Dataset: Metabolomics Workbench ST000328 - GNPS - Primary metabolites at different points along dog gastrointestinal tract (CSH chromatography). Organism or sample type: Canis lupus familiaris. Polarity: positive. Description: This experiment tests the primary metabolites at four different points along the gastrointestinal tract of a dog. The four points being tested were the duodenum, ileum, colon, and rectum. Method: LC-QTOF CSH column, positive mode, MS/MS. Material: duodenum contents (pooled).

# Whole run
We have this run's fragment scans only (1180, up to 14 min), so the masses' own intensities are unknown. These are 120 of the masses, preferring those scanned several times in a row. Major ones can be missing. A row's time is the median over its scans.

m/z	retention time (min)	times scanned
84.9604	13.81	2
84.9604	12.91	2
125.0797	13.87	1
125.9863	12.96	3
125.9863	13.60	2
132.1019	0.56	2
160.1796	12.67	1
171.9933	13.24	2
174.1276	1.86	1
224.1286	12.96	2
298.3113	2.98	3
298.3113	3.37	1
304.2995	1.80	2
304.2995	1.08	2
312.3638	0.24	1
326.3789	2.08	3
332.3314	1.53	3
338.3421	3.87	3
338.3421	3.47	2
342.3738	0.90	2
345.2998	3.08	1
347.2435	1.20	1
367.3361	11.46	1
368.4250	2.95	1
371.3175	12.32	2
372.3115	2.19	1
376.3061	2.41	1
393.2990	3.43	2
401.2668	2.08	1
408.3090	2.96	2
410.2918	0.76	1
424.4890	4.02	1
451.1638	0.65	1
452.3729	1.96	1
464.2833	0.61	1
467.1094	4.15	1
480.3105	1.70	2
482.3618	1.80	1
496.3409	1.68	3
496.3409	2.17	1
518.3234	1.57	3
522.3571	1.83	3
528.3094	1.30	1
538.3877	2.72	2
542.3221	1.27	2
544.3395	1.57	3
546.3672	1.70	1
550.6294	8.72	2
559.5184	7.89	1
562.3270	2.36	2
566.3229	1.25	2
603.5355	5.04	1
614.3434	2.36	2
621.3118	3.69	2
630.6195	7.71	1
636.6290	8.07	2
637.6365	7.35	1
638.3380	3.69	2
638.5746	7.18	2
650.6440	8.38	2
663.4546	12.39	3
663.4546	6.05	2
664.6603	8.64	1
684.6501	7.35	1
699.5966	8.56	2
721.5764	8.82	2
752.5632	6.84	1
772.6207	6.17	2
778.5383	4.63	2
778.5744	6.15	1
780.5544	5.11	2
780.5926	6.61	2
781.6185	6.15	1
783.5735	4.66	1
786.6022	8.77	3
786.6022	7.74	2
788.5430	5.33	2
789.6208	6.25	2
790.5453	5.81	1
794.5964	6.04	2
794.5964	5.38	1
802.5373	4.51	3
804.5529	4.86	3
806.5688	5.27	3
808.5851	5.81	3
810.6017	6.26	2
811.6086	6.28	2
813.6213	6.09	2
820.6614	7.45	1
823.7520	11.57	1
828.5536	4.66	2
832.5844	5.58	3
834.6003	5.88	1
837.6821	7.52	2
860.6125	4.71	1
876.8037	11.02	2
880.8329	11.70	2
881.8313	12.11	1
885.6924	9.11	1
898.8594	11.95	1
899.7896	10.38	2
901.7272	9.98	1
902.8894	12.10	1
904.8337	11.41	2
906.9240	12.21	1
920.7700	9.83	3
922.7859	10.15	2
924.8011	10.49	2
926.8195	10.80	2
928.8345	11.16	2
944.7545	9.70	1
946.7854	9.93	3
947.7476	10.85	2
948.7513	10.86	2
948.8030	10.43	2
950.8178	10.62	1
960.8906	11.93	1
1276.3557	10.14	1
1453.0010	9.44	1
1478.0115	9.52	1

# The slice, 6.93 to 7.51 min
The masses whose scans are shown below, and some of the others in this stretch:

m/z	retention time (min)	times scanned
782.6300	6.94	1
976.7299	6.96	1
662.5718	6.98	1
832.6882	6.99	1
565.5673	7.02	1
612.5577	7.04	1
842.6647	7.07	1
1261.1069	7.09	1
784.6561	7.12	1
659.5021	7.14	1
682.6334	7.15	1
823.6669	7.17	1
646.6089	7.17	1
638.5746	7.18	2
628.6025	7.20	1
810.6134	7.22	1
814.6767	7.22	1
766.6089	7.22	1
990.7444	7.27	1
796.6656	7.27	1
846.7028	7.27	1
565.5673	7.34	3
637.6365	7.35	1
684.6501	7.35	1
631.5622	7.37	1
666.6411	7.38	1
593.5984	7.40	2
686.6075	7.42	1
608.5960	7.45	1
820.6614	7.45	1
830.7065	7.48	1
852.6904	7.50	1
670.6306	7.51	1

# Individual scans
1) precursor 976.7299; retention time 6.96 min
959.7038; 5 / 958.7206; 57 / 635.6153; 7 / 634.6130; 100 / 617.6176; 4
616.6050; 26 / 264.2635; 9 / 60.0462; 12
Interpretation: Ion formula probably C53H102NO14+.
Assigned peaks: 616.6050 C41H78NO2+; 634.6130 C41H80NO3+; 958.7206 C53H100NO13+ (loss of H2O); 959.7038 C53H99O14+ (loss of NH3)

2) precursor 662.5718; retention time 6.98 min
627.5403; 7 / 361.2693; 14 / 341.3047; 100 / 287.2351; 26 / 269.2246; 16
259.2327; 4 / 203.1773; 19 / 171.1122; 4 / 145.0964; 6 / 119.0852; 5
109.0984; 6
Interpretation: Fragments with one fitting formula: 145.0964 C6H13N2O2+, 119.0852 C9H11+. No formula scored well. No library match.

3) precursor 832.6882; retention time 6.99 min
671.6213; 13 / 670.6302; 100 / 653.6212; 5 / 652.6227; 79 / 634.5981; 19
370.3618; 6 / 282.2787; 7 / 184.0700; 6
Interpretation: Ion C47H94NO10+, likely [M+H]+ of C47H93NO10; structure open. Class: Sphingolipids.
Assigned peaks: 282.2787 C18H36NO+; 652.6227 C41H82NO4+ (loss of C6H12O6); 653.6212 C45H81O2+; 670.6302 C45H82O3+•

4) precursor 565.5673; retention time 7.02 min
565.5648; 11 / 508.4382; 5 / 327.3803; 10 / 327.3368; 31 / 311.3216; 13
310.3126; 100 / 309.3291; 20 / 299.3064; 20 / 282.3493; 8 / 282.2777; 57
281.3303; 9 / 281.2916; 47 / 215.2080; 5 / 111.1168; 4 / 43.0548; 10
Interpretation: The ion is C36H73N2O2+. A better scan would help confirm this.

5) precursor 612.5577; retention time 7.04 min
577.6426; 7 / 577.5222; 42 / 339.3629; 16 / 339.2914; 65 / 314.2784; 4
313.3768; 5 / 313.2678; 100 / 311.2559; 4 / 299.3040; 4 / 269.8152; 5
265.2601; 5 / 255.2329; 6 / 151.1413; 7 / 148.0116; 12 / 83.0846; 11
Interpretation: Losses from the precursor: H2O + NH3 to 577.5222. Fragments with one fitting formula: 83.0846 C6H11+. No formula scored well. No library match.

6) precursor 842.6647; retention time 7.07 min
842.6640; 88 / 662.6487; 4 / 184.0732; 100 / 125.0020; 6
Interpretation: PC 40:2, C48H92NO8P, [M+H]+; phosphatidylcholine by its class-specific fragments.
Assigned peaks: 184.0732 C5H15NO4P+; 842.6640 C48H93NO8P+ (precursor)

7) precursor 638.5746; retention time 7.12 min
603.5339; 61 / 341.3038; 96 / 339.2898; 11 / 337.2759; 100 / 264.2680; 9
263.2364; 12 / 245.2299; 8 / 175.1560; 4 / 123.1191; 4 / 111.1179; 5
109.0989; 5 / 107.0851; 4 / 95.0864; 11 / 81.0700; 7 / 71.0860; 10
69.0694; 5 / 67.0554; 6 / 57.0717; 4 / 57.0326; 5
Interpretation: The ion is C39H76NO5+. Class: Glycerolipids.
Assigned peaks: 57.0326 C3H5O+; 69.0694 C5H9+; 71.0860 C5H11+; 81.0700 C6H9+; 95.0864 C7H11+; 107.0851 C8H11+; 263.2364 C18H31O+; 264.2680 C18H34N+; 339.2898 C21H39O3+; 341.3038 C21H41O3+; 603.5339 C39H71O4+ (loss of H2O + NH3)

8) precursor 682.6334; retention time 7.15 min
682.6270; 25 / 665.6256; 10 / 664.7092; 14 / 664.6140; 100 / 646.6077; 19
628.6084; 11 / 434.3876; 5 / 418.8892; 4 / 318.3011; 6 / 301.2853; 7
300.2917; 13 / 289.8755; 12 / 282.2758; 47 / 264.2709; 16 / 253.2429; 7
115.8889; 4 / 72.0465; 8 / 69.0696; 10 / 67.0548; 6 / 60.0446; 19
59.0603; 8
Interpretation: Ion formula probably C42H84NO5+.

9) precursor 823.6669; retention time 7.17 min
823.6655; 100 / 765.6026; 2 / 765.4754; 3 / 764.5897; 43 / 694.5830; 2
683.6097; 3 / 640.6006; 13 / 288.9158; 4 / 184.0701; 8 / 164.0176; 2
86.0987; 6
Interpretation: Ion C46H93N2NaO6P+, likely [M+Na]+ of C46H93N2O6P; structure open.
Assigned peaks: 764.5897 C43H84NNaO6P+ (loss of C3H9N); 823.6655 C46H93N2NaO6P+ (precursor)

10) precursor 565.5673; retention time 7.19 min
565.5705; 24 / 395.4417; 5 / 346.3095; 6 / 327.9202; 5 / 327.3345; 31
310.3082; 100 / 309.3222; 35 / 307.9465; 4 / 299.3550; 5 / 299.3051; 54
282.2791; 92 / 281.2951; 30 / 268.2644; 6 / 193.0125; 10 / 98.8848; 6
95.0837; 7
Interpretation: The ion is C36H73N2O2+. Class: Fatty Acyls. A better scan would help confirm this.
Assigned peaks: 268.2644 C17H34NO+; 281.2951 C18H37N2+; 282.2791 C18H36NO+; 299.3051 C18H39N2O+; 565.5705 C36H73N2O2+ (precursor)

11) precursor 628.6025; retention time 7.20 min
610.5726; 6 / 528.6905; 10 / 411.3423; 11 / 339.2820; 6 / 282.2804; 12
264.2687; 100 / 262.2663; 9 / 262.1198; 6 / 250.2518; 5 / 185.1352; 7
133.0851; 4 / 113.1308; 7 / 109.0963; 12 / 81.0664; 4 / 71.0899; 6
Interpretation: Ion formula probably C42H78NO2+. Class: Sphingolipids.
Assigned peaks: 250.2518 C17H32N+; 264.2687 C18H34N+; 282.2804 C18H36NO+

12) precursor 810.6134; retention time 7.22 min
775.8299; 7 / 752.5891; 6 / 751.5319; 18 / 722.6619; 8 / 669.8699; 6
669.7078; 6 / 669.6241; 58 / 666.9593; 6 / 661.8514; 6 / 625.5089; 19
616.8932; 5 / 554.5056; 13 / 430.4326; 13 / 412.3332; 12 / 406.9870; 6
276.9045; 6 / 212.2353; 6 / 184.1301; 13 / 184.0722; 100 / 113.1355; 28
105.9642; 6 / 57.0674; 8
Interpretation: Tentatively the lipid SM 40:6;O3 (C45H81N2O7P, [M+NH4]+).
Assigned peaks: 625.5089 C36H70N2O4P+ (loss of C9H15NO3)

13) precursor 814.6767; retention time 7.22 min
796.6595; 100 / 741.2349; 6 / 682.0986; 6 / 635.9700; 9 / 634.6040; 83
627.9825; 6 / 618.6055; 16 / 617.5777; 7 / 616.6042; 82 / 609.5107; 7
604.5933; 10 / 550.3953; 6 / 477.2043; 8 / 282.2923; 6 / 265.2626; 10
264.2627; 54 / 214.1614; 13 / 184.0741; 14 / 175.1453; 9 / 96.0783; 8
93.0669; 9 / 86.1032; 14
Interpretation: The ion is C47H92NO9+.

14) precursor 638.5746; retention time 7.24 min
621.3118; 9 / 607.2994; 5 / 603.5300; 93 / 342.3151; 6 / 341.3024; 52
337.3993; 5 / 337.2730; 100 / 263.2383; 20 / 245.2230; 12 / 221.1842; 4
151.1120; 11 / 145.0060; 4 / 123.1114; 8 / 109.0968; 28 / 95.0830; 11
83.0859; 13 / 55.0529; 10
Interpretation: [M+NH4]+ of DG 18:0_18:2, C39H72O5 (rule-based lipid annotation).
Assigned peaks: 83.0859 C6H11+; 151.1120 C10H15O+; 263.2383 C18H31O+; 337.2730 C21H37O3+; 342.3151 C24H40N+

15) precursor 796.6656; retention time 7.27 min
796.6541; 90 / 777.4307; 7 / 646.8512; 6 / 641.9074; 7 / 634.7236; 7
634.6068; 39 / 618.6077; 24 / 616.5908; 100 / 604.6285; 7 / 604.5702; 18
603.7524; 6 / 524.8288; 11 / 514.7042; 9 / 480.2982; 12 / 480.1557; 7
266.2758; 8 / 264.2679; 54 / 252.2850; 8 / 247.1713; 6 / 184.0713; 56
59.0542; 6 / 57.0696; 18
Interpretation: HexCer 18:1;O2/23:1, C47H89NO8, [M+H]+; hexosylceramide by its class-specific fragments. Double-bond positions are not determined.
Assigned peaks: 57.0696 C4H9+; 264.2679 C18H34N+; 604.5702 C39H74NO3+ (loss of C8H16O5); 616.5908 C37H78NO5+ (loss of C10H12O3); 618.6077 C45H78+•; 634.6068 C45H78O+•

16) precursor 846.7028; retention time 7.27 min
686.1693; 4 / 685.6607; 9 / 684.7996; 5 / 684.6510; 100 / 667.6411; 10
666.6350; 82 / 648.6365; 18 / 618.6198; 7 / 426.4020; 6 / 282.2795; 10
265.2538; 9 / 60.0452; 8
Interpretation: Ion C48H96NO10+, likely [M+H]+ of C48H95NO10; structure open. Class: Sphingolipids.
Assigned peaks: 60.0452 C2H6NO+; 265.2538 C18H33O+; 282.2795 C18H36NO+; 618.6198 C41H80NO2+; 666.6350 C46H82O2+•; 684.6510 C42H86NO5+ (loss of C6H10O5)

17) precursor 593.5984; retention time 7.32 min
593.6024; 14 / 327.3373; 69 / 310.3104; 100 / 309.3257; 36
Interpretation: Ion C38H77N2O2+, likely [M+H]+ of C38H76N2O2; structure open. Class: Fatty Acyls.
Assigned peaks: 309.3257 C20H41N2+; 310.3104 C20H40NO+; 327.3373 C20H43N2O+; 593.6024 C38H77N2O2+ (precursor)
Candidates for C38H76N2O2 [M+H]+, with the chance of each: CCCCCCCCCCCCCCCCCC(=O)NCCNC(=O)CCCCCCCCCCCCCCCCC 54%; none of these 46%

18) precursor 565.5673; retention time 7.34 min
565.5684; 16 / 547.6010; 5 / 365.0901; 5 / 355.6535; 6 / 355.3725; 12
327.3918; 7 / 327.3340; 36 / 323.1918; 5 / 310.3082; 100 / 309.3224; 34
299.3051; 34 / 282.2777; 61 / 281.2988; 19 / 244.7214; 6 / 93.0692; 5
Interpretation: The ion is C36H73N2O2+. A better scan would help confirm this.

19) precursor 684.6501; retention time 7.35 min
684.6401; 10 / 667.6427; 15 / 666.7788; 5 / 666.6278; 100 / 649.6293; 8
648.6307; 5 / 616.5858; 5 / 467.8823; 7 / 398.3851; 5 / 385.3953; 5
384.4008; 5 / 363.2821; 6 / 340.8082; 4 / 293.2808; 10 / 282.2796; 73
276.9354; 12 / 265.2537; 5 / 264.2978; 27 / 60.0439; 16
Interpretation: The ion is C42H86NO5+. Some main peaks are unassigned, so the spectrum may be mixed.

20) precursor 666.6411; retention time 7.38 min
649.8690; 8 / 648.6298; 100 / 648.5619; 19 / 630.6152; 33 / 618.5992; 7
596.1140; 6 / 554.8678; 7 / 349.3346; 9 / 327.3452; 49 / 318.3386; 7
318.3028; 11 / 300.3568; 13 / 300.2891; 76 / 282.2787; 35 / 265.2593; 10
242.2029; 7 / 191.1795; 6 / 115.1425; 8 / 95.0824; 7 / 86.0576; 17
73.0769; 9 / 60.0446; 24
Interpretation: Ion C42H84NO4+, likely [M+H]+ of C42H83NO4; structure open. Class: Sphingolipids.
Assigned peaks: 60.0446 C2H6NO+; 191.1795 C14H23+; 282.2787 C18H36NO+; 300.2891 C18H38NO2+; 630.6152 C42H80NO2+ (loss of 2 H2O); 648.6298 C42H82NO3+ (loss of H2O)

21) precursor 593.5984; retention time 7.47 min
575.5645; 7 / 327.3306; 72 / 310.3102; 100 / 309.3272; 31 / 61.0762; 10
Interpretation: Ion C38H77N2O2+, likely [M+H]+ of C38H76N2O2; structure open. Class: Fatty Acyls.
Assigned peaks: 61.0762 C2H9N2+; 309.3272 C20H41N2+; 310.3102 C20H40NO+
Candidates for C38H76N2O2 [M+H]+, with the chance of each: CCCCCCCCCCCCCCCCCC(=O)NCCNC(=O)CCCCCCCCCCCCCCCCC 53%; none of these 47%

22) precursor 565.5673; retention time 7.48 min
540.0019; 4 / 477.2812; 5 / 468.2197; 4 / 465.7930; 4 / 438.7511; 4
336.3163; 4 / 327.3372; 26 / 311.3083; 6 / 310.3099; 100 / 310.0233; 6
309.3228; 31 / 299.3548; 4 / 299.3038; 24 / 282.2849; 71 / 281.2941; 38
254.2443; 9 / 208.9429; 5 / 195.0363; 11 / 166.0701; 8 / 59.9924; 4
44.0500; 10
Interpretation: [M+H]+ of C36H72N2O2; probably N-[2-(hexadecanoylamino)ethyl]octadecanamide, CCCCCCCCCCCCCCCCCC(=O)NCCNC(=O)CCCCCCCCCCCCCCC or a near isomer. Class: Fatty Acyls. A better scan would help confirm this.
Assigned peaks: 44.0500 C2H6N+; 281.2941 C18H37N2+; 310.3099 C20H40NO+; 327.3372 C20H43N2O+

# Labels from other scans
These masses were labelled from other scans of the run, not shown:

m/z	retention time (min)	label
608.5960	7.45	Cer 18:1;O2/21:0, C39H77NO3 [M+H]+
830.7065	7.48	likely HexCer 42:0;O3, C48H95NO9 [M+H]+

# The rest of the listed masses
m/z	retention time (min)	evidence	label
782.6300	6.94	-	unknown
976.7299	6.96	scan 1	tentatively C53H102NO14+
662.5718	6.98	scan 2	unknown
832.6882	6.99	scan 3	probably C47H93NO10 [M+H]+
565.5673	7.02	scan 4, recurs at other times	probably C36H73N2O2+ (perhaps background, or a peak's tail)
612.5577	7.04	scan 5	unknown
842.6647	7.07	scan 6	PC 40:2, C48H92NO8P [M+H]+
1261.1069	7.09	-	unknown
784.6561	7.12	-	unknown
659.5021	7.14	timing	probably [M+K]+ of the molecule that gives 638.5746 (DG 18:0_18:2)
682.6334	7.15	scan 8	tentatively C42H84NO5+
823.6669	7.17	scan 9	probably C46H93N2O6P [M+Na]+
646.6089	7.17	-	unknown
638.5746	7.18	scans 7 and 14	DG 18:0_18:2, C39H72O5 [M+NH4]+
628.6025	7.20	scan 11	tentatively C42H78NO2+
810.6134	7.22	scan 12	tentatively SM 40:6;O3, C45H81N2O7P [M+NH4]+
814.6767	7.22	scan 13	probably C47H92NO9+
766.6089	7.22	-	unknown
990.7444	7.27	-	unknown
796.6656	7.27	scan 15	HexCer 18:1;O2/23:1, C47H89NO8 [M+H]+
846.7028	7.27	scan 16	probably C48H95NO10 [M+H]+
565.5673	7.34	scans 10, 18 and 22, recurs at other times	likely N-[2-(hexadecanoylamino)ethyl]octadecanamide or an isomer, C36H72N2O2 [M+H]+, usually a lab contaminant (perhaps background, or a peak's tail)
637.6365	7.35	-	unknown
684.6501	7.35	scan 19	probably C42H86NO5+ (the spectrum may be mixed)
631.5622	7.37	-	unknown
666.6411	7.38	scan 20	probably C42H83NO4 [M+H]+
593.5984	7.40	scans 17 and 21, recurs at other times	probably C38H76N2O2 [M+H]+ (perhaps background, or a peak's tail)
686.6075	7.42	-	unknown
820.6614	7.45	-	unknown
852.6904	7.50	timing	probably [M+Na]+ of the molecule that gives 830.7065 (likely HexCer 42:0;O3)
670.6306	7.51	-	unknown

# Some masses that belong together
- At 7.18 min, 2 masses probably come from one molecule, DG 18:0_18:2 (C39H72O5): 638.5746 [M+NH4]+ and 659.5021 [M+K]+.
- At 7.48 min, 2 masses probably come from one molecule, likely HexCer 42:0;O3 (C48H95NO9): 830.7065 [M+H]+ and 852.6904 [M+Na]+.